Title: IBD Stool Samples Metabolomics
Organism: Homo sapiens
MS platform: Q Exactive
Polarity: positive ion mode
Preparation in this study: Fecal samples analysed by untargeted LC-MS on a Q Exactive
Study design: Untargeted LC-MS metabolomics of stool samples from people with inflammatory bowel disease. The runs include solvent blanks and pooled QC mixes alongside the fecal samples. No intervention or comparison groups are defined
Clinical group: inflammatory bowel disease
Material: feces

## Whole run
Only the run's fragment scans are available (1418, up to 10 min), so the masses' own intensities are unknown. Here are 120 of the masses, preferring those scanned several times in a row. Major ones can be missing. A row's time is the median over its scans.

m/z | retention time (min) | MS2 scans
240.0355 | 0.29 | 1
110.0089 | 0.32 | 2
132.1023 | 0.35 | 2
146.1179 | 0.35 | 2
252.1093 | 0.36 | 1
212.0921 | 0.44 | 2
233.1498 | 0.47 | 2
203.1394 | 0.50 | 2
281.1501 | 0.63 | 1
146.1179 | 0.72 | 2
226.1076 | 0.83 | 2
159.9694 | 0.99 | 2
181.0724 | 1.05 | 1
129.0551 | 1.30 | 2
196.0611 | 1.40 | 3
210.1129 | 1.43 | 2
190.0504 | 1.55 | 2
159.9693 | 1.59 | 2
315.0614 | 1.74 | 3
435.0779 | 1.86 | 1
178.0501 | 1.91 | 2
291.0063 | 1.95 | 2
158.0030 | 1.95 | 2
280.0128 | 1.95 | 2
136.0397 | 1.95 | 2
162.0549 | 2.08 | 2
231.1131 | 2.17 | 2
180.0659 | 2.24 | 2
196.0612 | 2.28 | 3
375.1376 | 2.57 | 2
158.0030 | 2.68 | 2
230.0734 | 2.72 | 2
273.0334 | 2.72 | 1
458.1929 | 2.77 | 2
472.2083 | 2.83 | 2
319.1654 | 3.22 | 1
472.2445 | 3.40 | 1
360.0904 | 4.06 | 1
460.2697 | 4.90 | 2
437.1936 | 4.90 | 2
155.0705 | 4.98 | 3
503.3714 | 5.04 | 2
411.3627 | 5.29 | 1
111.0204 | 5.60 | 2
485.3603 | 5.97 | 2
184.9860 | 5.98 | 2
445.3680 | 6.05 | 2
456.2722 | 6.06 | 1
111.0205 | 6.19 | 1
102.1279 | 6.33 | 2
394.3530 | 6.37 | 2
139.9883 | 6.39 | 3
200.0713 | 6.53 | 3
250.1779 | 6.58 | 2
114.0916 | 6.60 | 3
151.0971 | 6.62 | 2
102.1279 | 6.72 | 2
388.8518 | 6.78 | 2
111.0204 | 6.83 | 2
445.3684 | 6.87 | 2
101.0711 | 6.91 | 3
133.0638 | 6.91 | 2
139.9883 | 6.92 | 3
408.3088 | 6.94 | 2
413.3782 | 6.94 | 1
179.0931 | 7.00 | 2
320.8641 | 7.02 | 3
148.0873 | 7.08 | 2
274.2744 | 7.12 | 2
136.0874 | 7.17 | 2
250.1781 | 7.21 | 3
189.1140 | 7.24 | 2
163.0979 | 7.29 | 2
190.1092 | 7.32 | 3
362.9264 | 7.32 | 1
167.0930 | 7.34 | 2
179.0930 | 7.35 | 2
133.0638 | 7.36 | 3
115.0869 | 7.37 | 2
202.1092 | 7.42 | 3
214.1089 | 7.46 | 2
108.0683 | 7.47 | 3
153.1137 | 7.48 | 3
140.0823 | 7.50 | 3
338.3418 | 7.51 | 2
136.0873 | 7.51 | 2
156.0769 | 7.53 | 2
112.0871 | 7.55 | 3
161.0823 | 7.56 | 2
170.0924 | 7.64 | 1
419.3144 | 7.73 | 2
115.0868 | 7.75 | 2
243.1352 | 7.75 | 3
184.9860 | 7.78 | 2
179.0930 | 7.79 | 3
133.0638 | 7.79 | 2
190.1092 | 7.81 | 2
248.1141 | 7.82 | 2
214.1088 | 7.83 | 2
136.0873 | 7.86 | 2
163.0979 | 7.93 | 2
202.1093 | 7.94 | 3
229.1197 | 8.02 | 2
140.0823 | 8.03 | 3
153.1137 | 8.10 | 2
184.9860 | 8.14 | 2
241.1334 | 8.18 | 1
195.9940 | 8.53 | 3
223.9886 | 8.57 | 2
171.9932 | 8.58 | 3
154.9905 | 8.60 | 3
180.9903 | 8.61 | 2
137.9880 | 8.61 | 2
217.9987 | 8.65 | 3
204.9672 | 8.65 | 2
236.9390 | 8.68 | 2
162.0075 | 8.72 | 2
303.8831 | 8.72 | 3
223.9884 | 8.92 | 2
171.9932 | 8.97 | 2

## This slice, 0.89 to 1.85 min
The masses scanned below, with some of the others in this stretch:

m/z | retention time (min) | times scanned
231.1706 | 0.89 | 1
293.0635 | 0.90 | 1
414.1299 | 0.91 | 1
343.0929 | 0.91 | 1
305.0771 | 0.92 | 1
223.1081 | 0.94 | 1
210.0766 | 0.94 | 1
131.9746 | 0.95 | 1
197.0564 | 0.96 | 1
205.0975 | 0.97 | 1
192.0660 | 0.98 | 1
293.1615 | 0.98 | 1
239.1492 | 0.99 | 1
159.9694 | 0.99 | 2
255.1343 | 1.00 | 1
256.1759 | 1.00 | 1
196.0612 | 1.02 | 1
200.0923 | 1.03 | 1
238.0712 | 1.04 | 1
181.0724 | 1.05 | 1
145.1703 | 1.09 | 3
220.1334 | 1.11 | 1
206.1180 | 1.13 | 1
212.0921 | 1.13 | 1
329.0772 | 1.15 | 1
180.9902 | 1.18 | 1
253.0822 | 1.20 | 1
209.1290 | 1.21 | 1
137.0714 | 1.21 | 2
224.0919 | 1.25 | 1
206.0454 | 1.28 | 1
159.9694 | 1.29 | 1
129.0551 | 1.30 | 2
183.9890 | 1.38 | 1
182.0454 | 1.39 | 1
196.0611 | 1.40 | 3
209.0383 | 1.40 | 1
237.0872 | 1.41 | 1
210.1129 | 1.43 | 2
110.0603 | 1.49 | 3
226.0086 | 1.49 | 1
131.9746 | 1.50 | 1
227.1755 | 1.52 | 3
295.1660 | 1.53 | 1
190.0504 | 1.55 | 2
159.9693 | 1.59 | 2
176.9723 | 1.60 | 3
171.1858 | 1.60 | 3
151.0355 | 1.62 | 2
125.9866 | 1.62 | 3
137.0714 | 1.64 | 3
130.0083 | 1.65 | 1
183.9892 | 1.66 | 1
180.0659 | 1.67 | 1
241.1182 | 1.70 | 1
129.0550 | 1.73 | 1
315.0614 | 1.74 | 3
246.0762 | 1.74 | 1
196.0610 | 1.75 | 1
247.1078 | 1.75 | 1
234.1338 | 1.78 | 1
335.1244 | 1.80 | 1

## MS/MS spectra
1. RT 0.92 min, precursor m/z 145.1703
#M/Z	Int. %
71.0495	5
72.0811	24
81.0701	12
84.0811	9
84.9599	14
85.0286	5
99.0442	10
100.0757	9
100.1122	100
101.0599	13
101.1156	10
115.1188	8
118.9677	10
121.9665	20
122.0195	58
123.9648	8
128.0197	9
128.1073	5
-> Likely formula C8H20N2 ([M+H]+, ion C8H21N2+). (p = 0.92). Class: Organonitrogen compounds.
Fragment ions:
72.0811: C4H10N+ (C4H11N lost)
100.1122: C6H14N+ (C2H7N lost)

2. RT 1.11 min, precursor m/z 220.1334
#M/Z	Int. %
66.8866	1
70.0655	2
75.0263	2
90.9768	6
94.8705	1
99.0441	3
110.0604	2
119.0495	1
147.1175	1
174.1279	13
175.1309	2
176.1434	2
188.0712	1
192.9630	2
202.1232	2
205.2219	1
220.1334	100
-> [M+H]+ of C13H17NO2; best candidate, uncertain: Pethidinic acid, CN1CCC(C(=O)O)(c2ccccc2)CC1. (p = 0.59).
Fragment ions:
70.0655: C4H8N+
99.0441: C5H7O2+
110.0604: C6H8NO+
119.0495: C8H7O+
147.1175: C11H15+ (C2H3NO2 lost)
174.1279: C12H16N+ (CH2O2 lost)
176.1434: C12H18N+ (CO2 lost)
202.1232: C13H16NO+ (H2O lost)
220.1334: C13H18NO2+ (precursor)
Candidates for C13H17NO2 [M+H]+, with the chance of each:
Pethidinic acid, CN1CCC(C(=O)O)(c2ccccc2)CC1 (0.59)
3-methyl-4-phenylpiperidine-4-carboxylic acid, CC1CNCCC1(C(=O)O)c1ccccc1 (0.04)
1-(pyridin-2-ylmethyl)cyclohexane-1-carboxylic acid, O=C(O)C1(Cc2ccccn2)CCCCC1 (0.03)
none of these (0.34)

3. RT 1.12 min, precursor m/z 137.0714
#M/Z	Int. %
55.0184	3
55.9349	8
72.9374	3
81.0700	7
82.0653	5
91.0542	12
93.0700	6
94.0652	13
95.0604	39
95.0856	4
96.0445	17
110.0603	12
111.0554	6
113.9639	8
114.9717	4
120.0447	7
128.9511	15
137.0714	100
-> Composition C7H9N2O+; not identified further. (p = 0.91).
Fragment ions:
55.0184: C3H3O+ (C4H6N2 lost)
81.0700: C6H9+ (CN2O lost)
82.0653: C5H8N+ (C2HNO lost)
94.0652: C6H8N+ (HNCO lost)
95.0604: C5H7N2+ (C2H2O lost)
96.0445: C5H6NO+ (C2H3N lost)
110.0603: C6H8NO+ (HCN lost)
111.0554: C5H7N2O+ (C2H2 lost)
120.0447: C7H6NO+ (NH3 lost)
137.0714: C7H9N2O+ (precursor)

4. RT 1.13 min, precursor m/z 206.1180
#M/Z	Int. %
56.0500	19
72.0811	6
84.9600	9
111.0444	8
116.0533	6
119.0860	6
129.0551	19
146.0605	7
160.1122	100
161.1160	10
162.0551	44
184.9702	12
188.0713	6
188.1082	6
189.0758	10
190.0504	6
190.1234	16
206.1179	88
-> Likely formula C12H15NO2 ([M+H]+, ion C12H16NO2+). (p = 0.79).
Fragment ions:
56.0500: C3H6N+
72.0811: C4H10N+
111.0444: C6H7O2+ (C6H9N lost)
119.0860: C9H11+ (C3H5NO2 lost)
146.0605: C9H8NO+ (C3H8O lost)
160.1122: C11H14N+ (CH2O2 lost)
162.0551: C9H8NO2+ (C3H8 lost)
188.1082: C12H14NO+ (H2O lost)
206.1179: C12H16NO2+ (precursor)
Candidates for C12H15NO2 [M+H]+, with the chance of each:
Normeperidinicacid, O=C(O)C1(c2ccccc2)CCNCC1 (0.38)
none of these (0.62)

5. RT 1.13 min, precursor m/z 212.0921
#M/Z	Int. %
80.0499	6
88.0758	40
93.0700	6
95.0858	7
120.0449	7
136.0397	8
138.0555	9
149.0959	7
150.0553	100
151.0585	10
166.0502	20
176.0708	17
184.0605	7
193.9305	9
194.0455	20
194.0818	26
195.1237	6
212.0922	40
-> Likely formula C10H13NO4 ([M+H]+, ion C10H14NO4+). (p = 0.92).
Fragment ions:
80.0499: C5H6N+
88.0758: C4H10NO+
93.0700: C7H9+
95.0858: C7H11+
120.0449: C7H6NO+ (C3H8O3 lost)
136.0397: C7H6NO2+ (C3H8O2 lost)
138.0555: C7H8NO2+ (C3H6O2 lost)
150.0553: C8H8NO2+ (C2H6O2 lost)
166.0502: C8H8NO3+ (C2H6O lost)
176.0708: C10H10NO2+ (2 H2O lost)
184.0605: C8H10NO4+ (C2H4 lost)
194.0818: C10H12NO3+ (H2O lost)
212.0922: C10H14NO4+ (precursor)

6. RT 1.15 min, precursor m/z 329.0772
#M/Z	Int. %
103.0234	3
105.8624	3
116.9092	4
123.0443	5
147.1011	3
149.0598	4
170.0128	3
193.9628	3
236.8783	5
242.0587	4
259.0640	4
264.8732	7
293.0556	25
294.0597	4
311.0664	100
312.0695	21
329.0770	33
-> Likely formula C16H12N2O6 ([M+H]+, ion C16H13N2O6+). (p = 0.92).
Fragment ions:
123.0443: C7H7O2+
293.0556: C16H9N2O4+ (2 H2O lost)
311.0664: C16H11N2O5+ (H2O lost)
329.0770: C16H13N2O6+ (precursor)
Candidates for C16H12N2O6 [M+H]+, with the chance of each:
Actinocin, Cc1c2oc3c(C)ccc(C(=O)O)c3nc-2c(C(=O)O)c(N)c1=O (0.16)
O=C(O)c1cccc(N=CC=Nc2cccc(C(=O)O)c2O)c1O (0.10)
O=C(O)c1cc(N=CC=Nc2ccc(O)c(C(=O)O)c2)ccc1O (0.05)
O=C(O)c1ccc(N=CC=Nc2ccc(C(=O)O)c(O)c2)cc1O (0.04)
none of these (0.65)

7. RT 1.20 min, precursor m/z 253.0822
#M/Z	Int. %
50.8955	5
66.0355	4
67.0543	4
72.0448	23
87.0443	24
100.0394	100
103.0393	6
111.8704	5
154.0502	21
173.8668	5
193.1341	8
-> Likely formula C11H12N2O5 ([M+H]+, ion C11H13N2O5+). (p = 0.97).
Fragment ions:
67.0543: C5H7+
72.0448: C3H6NO+
87.0443: C4H7O2+
100.0394: C4H6NO2+
103.0393: C4H7O3+
154.0502: C7H8NO3+ (C4H5NO2 lost)
Candidates for C11H12N2O5 [M+H]+, with the chance of each:
5-[(2-acetamidoacetyl)amino]-2-hydroxybenzoic acid, CC(=O)NCC(=O)Nc1ccc(O)c(C(=O)O)c1 (0.25)
2-[(2-acetamidoacetyl)amino]-5-hydroxybenzoic acid, CC(=O)NCC(=O)Nc1ccc(O)cc1C(=O)O (0.04)
none of these (0.71)

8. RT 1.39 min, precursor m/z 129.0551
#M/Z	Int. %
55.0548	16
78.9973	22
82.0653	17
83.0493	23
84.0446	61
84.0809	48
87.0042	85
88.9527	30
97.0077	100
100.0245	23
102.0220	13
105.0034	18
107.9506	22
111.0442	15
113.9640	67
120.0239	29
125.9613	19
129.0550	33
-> Mass differences fit H2O to 111.0442, CH2O2 to 83.0493, C2H2O3 to 55.0548. Low-mass fragments fit 111.0442 C6H7O2+, 84.0446 C4H6NO+, 83.0493 C5H7O+, 55.0548 C4H7+. Formula: undetermined. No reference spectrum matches.

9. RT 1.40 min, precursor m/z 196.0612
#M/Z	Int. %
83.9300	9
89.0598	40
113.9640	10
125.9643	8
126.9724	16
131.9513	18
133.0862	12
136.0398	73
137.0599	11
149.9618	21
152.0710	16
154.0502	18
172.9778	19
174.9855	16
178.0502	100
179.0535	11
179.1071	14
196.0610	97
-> Likely N-Acetyl Mesalazine, CC(=O)Nc1ccc(O)c(C(=O)O)c1 (C9H9NO4, [M+H]+). (p = 0.89).
Fragment ions:
136.0398: C7H6NO2+ (C2H4O2 lost)
137.0599: C8H9O2+ (CHNO2 lost)
152.0710: C8H10NO2+ (CO2 lost)
154.0502: C7H8NO3+ (C2H2O lost)
178.0502: C9H8NO3+ (H2O lost)
196.0610: C9H10NO4+ (precursor)
Candidates for C9H9NO4 [M+H]+, with the chance of each:
N-Acetyl Mesalazine, CC(=O)Nc1ccc(O)c(C(=O)O)c1 (0.89)
none of these (0.11)

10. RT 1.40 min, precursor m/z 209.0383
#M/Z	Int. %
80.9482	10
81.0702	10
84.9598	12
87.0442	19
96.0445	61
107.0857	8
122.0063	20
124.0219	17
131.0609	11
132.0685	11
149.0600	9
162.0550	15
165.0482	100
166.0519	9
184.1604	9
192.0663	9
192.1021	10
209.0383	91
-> Mass differences fit CO2 to 165.0482. Tentative formulas, best first: C9H9N2O2S+ 0.89. Assuming C9H9N2O2S+: assigned ions: 165.0482 C8H9N2S+, 162.0550 C9H8NO2+, 149.0600 C9H9O2+, 131.0609 C8H7N2+, 124.0219 C6H6NS+, 122.0063 C6H4NS+, 96.0445 C5H6NO+, 81.0702 C6H9+. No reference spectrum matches.

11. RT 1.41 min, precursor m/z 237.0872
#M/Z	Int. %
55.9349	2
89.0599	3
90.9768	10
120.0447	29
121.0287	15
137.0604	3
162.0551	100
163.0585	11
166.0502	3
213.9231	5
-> Likely 2-[(4-acetamidobenzoyl)amino]acetic acid, CC(=O)Nc1ccc(C(=O)NCC(=O)O)cc1 (C11H12N2O4, [M+H]+). (p = 0.70).
Fragment ions:
120.0447: C7H6NO+
121.0287: C7H5O2+
162.0551: C9H8NO2+ (piece *C(=O)c1ccc(NC(C)=O)cc1)
Candidates for C11H12N2O4 [M+H]+, with the chance of each:
2-[(4-acetamidobenzoyl)amino]acetic acid, CC(=O)Nc1ccc(C(=O)NCC(=O)O)cc1 (0.70)
none of these (0.30)

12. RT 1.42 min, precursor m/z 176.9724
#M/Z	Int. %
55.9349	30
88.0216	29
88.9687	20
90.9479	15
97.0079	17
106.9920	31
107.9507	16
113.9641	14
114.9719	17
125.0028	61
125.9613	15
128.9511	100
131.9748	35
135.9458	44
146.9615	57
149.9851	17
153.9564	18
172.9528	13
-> Likely inorganic or metal-containing ion. (p = 0.80)

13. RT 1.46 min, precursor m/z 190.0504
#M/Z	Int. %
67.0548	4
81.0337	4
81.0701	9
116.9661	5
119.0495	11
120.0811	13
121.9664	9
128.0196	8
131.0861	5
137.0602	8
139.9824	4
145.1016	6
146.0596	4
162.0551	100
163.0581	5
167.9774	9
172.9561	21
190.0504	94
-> Ion formula probably C10H8NO3+. (p = 0.68).
Fragment ions:
81.0337: C5H5O+
119.0495: C8H7O+ (C2HNO2 lost)
146.0596: C9H8NO+ (CO2 lost)
162.0551: C9H8NO2+ (CO lost)
190.0504: C10H8NO3+ (precursor)
Candidates for C10H7NO3 [M+H]+, with the chance of each:
Kynurenic acid, O=C(O)c1cc(=O)c2ccccc2[nH]1 (0.35)
none of these (0.65)

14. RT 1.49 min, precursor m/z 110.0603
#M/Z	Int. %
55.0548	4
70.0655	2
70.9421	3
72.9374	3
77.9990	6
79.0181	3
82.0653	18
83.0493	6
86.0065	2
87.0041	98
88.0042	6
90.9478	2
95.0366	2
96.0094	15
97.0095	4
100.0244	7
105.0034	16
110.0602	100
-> Ion formula probably C6H8NO+. A better scan would help confirm this. Some main peaks are unassigned, so the spectrum may be mixed.

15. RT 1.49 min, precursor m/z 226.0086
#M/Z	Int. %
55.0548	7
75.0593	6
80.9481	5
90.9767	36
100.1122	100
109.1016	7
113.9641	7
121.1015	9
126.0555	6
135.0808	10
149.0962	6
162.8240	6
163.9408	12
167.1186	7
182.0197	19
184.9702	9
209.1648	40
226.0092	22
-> Mass differences fit CO2 to 182.0197. Formula: undetermined. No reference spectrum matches.

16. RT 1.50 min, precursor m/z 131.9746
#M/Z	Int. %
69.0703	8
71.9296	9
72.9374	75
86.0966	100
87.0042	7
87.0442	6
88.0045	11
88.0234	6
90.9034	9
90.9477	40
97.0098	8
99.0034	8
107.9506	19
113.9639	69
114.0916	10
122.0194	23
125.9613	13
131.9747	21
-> Likely iron adduct ion: FeC2H6NO2+. (p = 0.97)

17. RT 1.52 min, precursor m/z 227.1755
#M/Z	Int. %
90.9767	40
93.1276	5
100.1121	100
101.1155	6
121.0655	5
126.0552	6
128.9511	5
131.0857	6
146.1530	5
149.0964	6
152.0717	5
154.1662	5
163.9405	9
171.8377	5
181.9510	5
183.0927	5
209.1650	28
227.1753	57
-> Ion formula probably C12H23N2O2+. (p = 0.81).
Fragment ions:
100.1121: C6H14N+
121.0655: C8H9O+
126.0552: C6H8NO2+
131.0857: C10H11+
149.0964: C10H13O+
209.1650: C12H21N2O+ (H2O lost)
227.1753: C12H23N2O2+ (precursor)
Candidates for C12H22N2O2 [M+H]+, with the chance of each:
1,8-diazacyclotetradecane-2,7-dione, O=C1CCCCC(=O)NCCCCCCN1 (0.24)
none of these (0.76)

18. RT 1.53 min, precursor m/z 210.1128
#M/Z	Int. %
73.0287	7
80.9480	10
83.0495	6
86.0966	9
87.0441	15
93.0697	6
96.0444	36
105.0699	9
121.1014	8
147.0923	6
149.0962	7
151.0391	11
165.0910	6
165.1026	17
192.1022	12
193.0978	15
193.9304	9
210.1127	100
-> Likely formula C11H15NO3 ([M+H]+, ion C11H16NO3+). (p = 0.72).
Fragment ions:
73.0287: C3H5O2+
83.0495: C5H7O+
86.0966: C5H12N+
87.0441: C4H7O2+
93.0697: C7H9+
96.0444: C5H6NO+
105.0699: C8H9+
121.1014: C9H13+ (C2H3NO3 lost)
149.0962: C10H13O+ (CH3NO2 lost)
151.0391: C8H7O3+ (C3H9N lost)
165.0910: C10H13O2+ (CH3NO lost)
192.1022: C11H14NO2+ (H2O lost)
210.1127: C11H16NO3+ (precursor)
Candidates for C11H15NO3 [M+H]+, with the chance of each:
CN1C(=O)C2(C)C3CCC(O3)C2(C)C1=O (0.21)
CC12C(=O)C(N)C(=O)C1(C)C1CCC2O1 (0.07)
CC12OC3NC4OC(C)(O1)C1C4CC3C12 (0.06)
CC1=CC(CO)C2C(=O)NC(=O)C2C1C (0.04)
none of these (0.62)

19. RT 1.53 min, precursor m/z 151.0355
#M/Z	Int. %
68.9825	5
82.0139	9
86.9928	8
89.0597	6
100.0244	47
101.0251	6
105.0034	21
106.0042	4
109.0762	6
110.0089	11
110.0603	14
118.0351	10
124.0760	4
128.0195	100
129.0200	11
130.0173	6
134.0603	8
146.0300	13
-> Likely magnesium adduct ion: MgC5H7N2O2+. (p = 0.79)

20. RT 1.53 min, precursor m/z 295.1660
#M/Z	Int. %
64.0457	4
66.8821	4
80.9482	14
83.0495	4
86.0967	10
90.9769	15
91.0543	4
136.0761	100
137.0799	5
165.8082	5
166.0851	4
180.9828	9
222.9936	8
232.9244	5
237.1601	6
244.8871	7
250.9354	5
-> [M+H]+ of C15H22N2O4; probably H-Tyr-Ile-OH, CCC(C)C(NC(=O)C(N)Cc1ccc(O)cc1)C(=O)O or a near isomer. (p = 0.76). Class: Carboxylic acids and derivatives.
Fragment ions:
83.0495: C5H7O+
86.0967: C5H12N+
91.0543: C7H7+
136.0761: C8H10NO+
237.1601: C13H21N2O2+ (C2H2O2 lost)

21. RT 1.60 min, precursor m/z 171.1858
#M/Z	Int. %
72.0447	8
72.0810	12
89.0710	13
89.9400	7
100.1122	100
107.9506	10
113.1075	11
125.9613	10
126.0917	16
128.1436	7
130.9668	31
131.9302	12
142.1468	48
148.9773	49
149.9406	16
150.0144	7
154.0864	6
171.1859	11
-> Likely formula C10H22N2 ([M+H]+, ion C10H23N2+). (p = 0.86).
Fragment ions:
72.0810: C4H10N+ (C6H13N lost)
100.1122: C6H14N+ (C4H9N lost)
113.1075: C6H13N2+ (C4H10 lost)
128.1436: C8H18N+ (C2H5N lost)
171.1859: C10H23N2+ (precursor)
Candidates for C10H22N2 [M+H]+, with the chance of each:
N,N,N',N'-tetraethylethene-1,2-diamine, CCN(C=CN(CC)CC)CC (0.17)
none of these (0.83)

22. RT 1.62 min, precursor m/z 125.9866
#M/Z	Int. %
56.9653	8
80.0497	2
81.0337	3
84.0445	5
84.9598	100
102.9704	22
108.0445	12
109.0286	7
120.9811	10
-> Likely calcium adduct ion: CaC3H4NO2+. (p = 0.65)

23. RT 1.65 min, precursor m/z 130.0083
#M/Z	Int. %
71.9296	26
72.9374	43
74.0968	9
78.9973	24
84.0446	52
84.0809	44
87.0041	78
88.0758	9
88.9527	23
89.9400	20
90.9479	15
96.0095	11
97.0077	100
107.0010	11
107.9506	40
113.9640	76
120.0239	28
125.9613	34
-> Formula: undetermined. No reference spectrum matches.

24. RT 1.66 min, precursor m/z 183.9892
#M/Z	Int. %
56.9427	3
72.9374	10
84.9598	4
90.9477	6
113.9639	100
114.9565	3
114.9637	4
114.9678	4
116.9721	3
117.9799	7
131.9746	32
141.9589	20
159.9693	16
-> Likely inorganic or metal-containing ion. (p = 0.80)

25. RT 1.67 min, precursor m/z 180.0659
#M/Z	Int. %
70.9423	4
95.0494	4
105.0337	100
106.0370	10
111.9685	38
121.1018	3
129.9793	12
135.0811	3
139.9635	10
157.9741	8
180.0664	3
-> Composition C9H10NO3+; not identified further. (p = 1.00). Class: Benzene and substituted derivatives.
Fragment ions:
95.0494: C6H7O+ (C3H3NO2 lost)
105.0337: C7H5O+ (C2H5NO2 lost)
180.0664: C9H10NO3+ (precursor)

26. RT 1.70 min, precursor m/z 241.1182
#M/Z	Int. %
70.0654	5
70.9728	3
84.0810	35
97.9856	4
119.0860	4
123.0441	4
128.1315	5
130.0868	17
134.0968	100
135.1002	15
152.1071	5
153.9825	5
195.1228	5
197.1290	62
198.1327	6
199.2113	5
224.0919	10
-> Likely formula C11H16N2O4 ([M+H]+, ion C11H17N2O4+). (p = 0.90). Class: Carboxylic acids and derivatives.
Fragment ions:
70.0654: C4H8N+
84.0810: C5H10N+
123.0441: C7H7O2+
130.0868: C6H12NO2+
134.0968: C9H12N+
152.1071: C9H14NO+ (C2H3NO3 lost)
197.1290: C10H17N2O2+ (CO2 lost)
224.0919: C11H14NO4+ (NH3 lost)
Candidates for C11H16N2O4 [M+H]+, with the chance of each:
NC(CCCCn1cccc1C(=O)O)C(=O)O (in silico) (0.12)
none of these (0.88)

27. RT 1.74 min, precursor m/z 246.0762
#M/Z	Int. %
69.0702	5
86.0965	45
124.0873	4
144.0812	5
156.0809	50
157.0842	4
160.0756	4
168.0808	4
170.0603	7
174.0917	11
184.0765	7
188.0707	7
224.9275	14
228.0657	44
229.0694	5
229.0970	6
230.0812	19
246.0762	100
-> Composition C13H12NO4+; not identified further. (p = 0.92).
Fragment ions:
144.0812: C10H10N+
156.0809: C11H10N+ (C2H2O4 lost)
160.0756: C10H10NO+ (C3H2O3 lost)
168.0808: C12H10N+ (CH2O4 lost)
170.0603: C11H8NO+ (C2H4O3 lost)
174.0917: C11H12NO+ (C2O3 lost)
184.0765: C12H10NO+ (CH2O3 lost)
188.0707: C11H10NO2+ (C2H2O2 lost)
228.0657: C13H10NO3+ (H2O lost)
246.0762: C13H12NO4+ (precursor)

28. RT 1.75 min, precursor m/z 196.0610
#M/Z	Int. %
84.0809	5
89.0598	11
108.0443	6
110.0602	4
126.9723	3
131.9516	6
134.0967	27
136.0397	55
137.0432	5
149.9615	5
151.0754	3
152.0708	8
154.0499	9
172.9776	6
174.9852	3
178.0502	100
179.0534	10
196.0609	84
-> Best structure, with high confidence: N-Acetyl Mesalazine, CC(=O)Nc1ccc(O)c(C(=O)O)c1 (C9H9NO4, [M+H]+). (p = 0.90).
Fragment ions:
108.0443: C6H6NO+ (C3H4O3 lost)
136.0397: C7H6NO2+ (C2H4O2 lost)
152.0708: C8H10NO2+ (CO2 lost)
154.0499: C7H8NO3+ (C2H2O lost)
178.0502: C9H8NO3+ (H2O lost)
196.0609: C9H10NO4+ (precursor)
Candidates for C9H9NO4 [M+H]+, with the chance of each:
N-Acetyl Mesalazine, CC(=O)Nc1ccc(O)c(C(=O)O)c1 (0.90)
none of these (0.10)

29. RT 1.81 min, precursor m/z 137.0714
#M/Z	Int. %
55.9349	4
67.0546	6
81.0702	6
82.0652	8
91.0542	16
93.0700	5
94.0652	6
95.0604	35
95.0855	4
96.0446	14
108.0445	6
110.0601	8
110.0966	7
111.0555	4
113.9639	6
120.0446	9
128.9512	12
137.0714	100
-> Composition C7H9N2O+; not identified further. (p = 0.91).
Fragment ions:
67.0546: C5H7+ (C2H2N2O lost)
81.0702: C6H9+ (CN2O lost)
82.0652: C5H8N+ (C2HNO lost)
94.0652: C6H8N+ (HNCO lost)
95.0604: C5H7N2+ (C2H2O lost)
96.0446: C5H6NO+ (C2H3N lost)
108.0445: C6H6NO+ (CH3N lost)
110.0601: C6H8NO+ (HCN lost)
111.0555: C5H7N2O+ (C2H2 lost)
120.0446: C7H6NO+ (NH3 lost)
137.0714: C7H9N2O+ (precursor)

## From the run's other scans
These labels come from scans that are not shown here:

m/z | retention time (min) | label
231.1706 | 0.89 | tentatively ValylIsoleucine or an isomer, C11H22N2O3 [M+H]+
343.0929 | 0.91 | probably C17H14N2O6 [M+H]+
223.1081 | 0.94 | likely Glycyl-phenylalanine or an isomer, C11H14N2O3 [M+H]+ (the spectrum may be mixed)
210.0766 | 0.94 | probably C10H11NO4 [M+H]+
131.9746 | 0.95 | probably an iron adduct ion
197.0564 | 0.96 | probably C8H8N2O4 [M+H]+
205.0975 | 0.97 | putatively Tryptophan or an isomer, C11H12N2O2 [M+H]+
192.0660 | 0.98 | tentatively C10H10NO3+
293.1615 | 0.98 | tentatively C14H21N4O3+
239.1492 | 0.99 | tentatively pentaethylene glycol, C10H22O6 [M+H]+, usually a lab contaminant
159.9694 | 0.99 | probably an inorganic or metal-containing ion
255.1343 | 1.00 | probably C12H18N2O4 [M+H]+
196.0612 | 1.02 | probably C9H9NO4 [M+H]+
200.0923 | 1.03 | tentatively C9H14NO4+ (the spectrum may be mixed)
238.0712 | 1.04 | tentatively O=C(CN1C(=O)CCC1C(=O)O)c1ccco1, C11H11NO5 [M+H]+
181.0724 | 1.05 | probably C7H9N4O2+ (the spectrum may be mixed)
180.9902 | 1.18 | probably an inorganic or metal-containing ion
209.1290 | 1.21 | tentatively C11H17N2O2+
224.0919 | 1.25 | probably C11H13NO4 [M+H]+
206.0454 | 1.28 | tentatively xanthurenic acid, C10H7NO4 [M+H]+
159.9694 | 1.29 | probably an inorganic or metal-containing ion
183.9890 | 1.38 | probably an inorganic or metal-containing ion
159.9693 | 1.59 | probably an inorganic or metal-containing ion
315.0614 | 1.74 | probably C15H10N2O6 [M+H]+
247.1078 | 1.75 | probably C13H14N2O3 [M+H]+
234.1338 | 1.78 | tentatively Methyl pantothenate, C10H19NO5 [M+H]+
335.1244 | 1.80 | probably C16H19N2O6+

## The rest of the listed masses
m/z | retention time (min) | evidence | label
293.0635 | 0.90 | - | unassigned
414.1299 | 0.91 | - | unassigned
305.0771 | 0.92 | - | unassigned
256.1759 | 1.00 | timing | probably [M+NH4]+ of the molecule that gives 239.1492 (tentatively pentaethylene glycol), usually a lab contaminant
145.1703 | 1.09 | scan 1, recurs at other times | probably C8H20N2 [M+H]+ (perhaps background, or a peak's tail)
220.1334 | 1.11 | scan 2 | tentatively Pethidinic acid, C13H17NO2 [M+H]+
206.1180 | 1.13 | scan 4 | probably C12H15NO2 [M+H]+
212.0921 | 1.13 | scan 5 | probably C10H13NO4 [M+H]+
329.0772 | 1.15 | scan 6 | probably C16H12N2O6 [M+H]+
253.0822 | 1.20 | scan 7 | probably C11H12N2O5 [M+H]+
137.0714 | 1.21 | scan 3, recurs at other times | C7H9N2O+ (perhaps background, or a peak's tail)
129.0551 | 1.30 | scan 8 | unassigned
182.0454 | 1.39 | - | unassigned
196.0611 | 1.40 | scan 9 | likely N-Acetyl Mesalazine, C9H9NO4 [M+H]+
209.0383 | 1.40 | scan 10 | unassigned
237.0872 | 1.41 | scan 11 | likely 2-[(4-acetamidobenzoyl)amino]acetic acid, C11H12N2O4 [M+H]+
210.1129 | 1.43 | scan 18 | probably C11H15NO3 [M+H]+
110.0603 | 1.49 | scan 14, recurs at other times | tentatively C6H8NO+ (the spectrum may be mixed) (perhaps background, or a peak's tail)
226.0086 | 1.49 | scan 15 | unassigned
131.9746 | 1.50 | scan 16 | probably an iron adduct ion
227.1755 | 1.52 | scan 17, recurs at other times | tentatively C12H23N2O2+ (perhaps background, or a peak's tail)
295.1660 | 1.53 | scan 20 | likely H-Tyr-Ile-OH or an isomer, C15H22N2O4 [M+H]+
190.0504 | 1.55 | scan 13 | tentatively C10H8NO3+
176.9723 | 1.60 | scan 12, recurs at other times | probably an inorganic or metal-containing ion (perhaps background, or a peak's tail)
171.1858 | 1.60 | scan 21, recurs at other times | probably C10H22N2 [M+H]+ (perhaps background, or a peak's tail)
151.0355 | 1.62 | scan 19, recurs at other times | probably a magnesium adduct ion (perhaps background, or a peak's tail)
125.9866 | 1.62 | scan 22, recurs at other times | probably a calcium adduct ion (perhaps background, or a peak's tail)
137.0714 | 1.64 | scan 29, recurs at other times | C7H9N2O+ (perhaps background, or a peak's tail)
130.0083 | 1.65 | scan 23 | unassigned
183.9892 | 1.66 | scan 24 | probably an inorganic or metal-containing ion
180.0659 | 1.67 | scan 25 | C9H10NO3+
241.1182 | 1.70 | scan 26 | probably C11H16N2O4 [M+H]+
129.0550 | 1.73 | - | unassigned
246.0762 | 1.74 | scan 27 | C13H12NO4+
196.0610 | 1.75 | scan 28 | N-Acetyl Mesalazine, C9H9NO4 [M+H]+

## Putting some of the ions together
- At 0.99 min, 2 masses probably come from one molecule, tentatively pentaethylene glycol (C10H22O6), usually a lab contaminant: 239.1492 [M+H]+ and 256.1759 [M+NH4]+.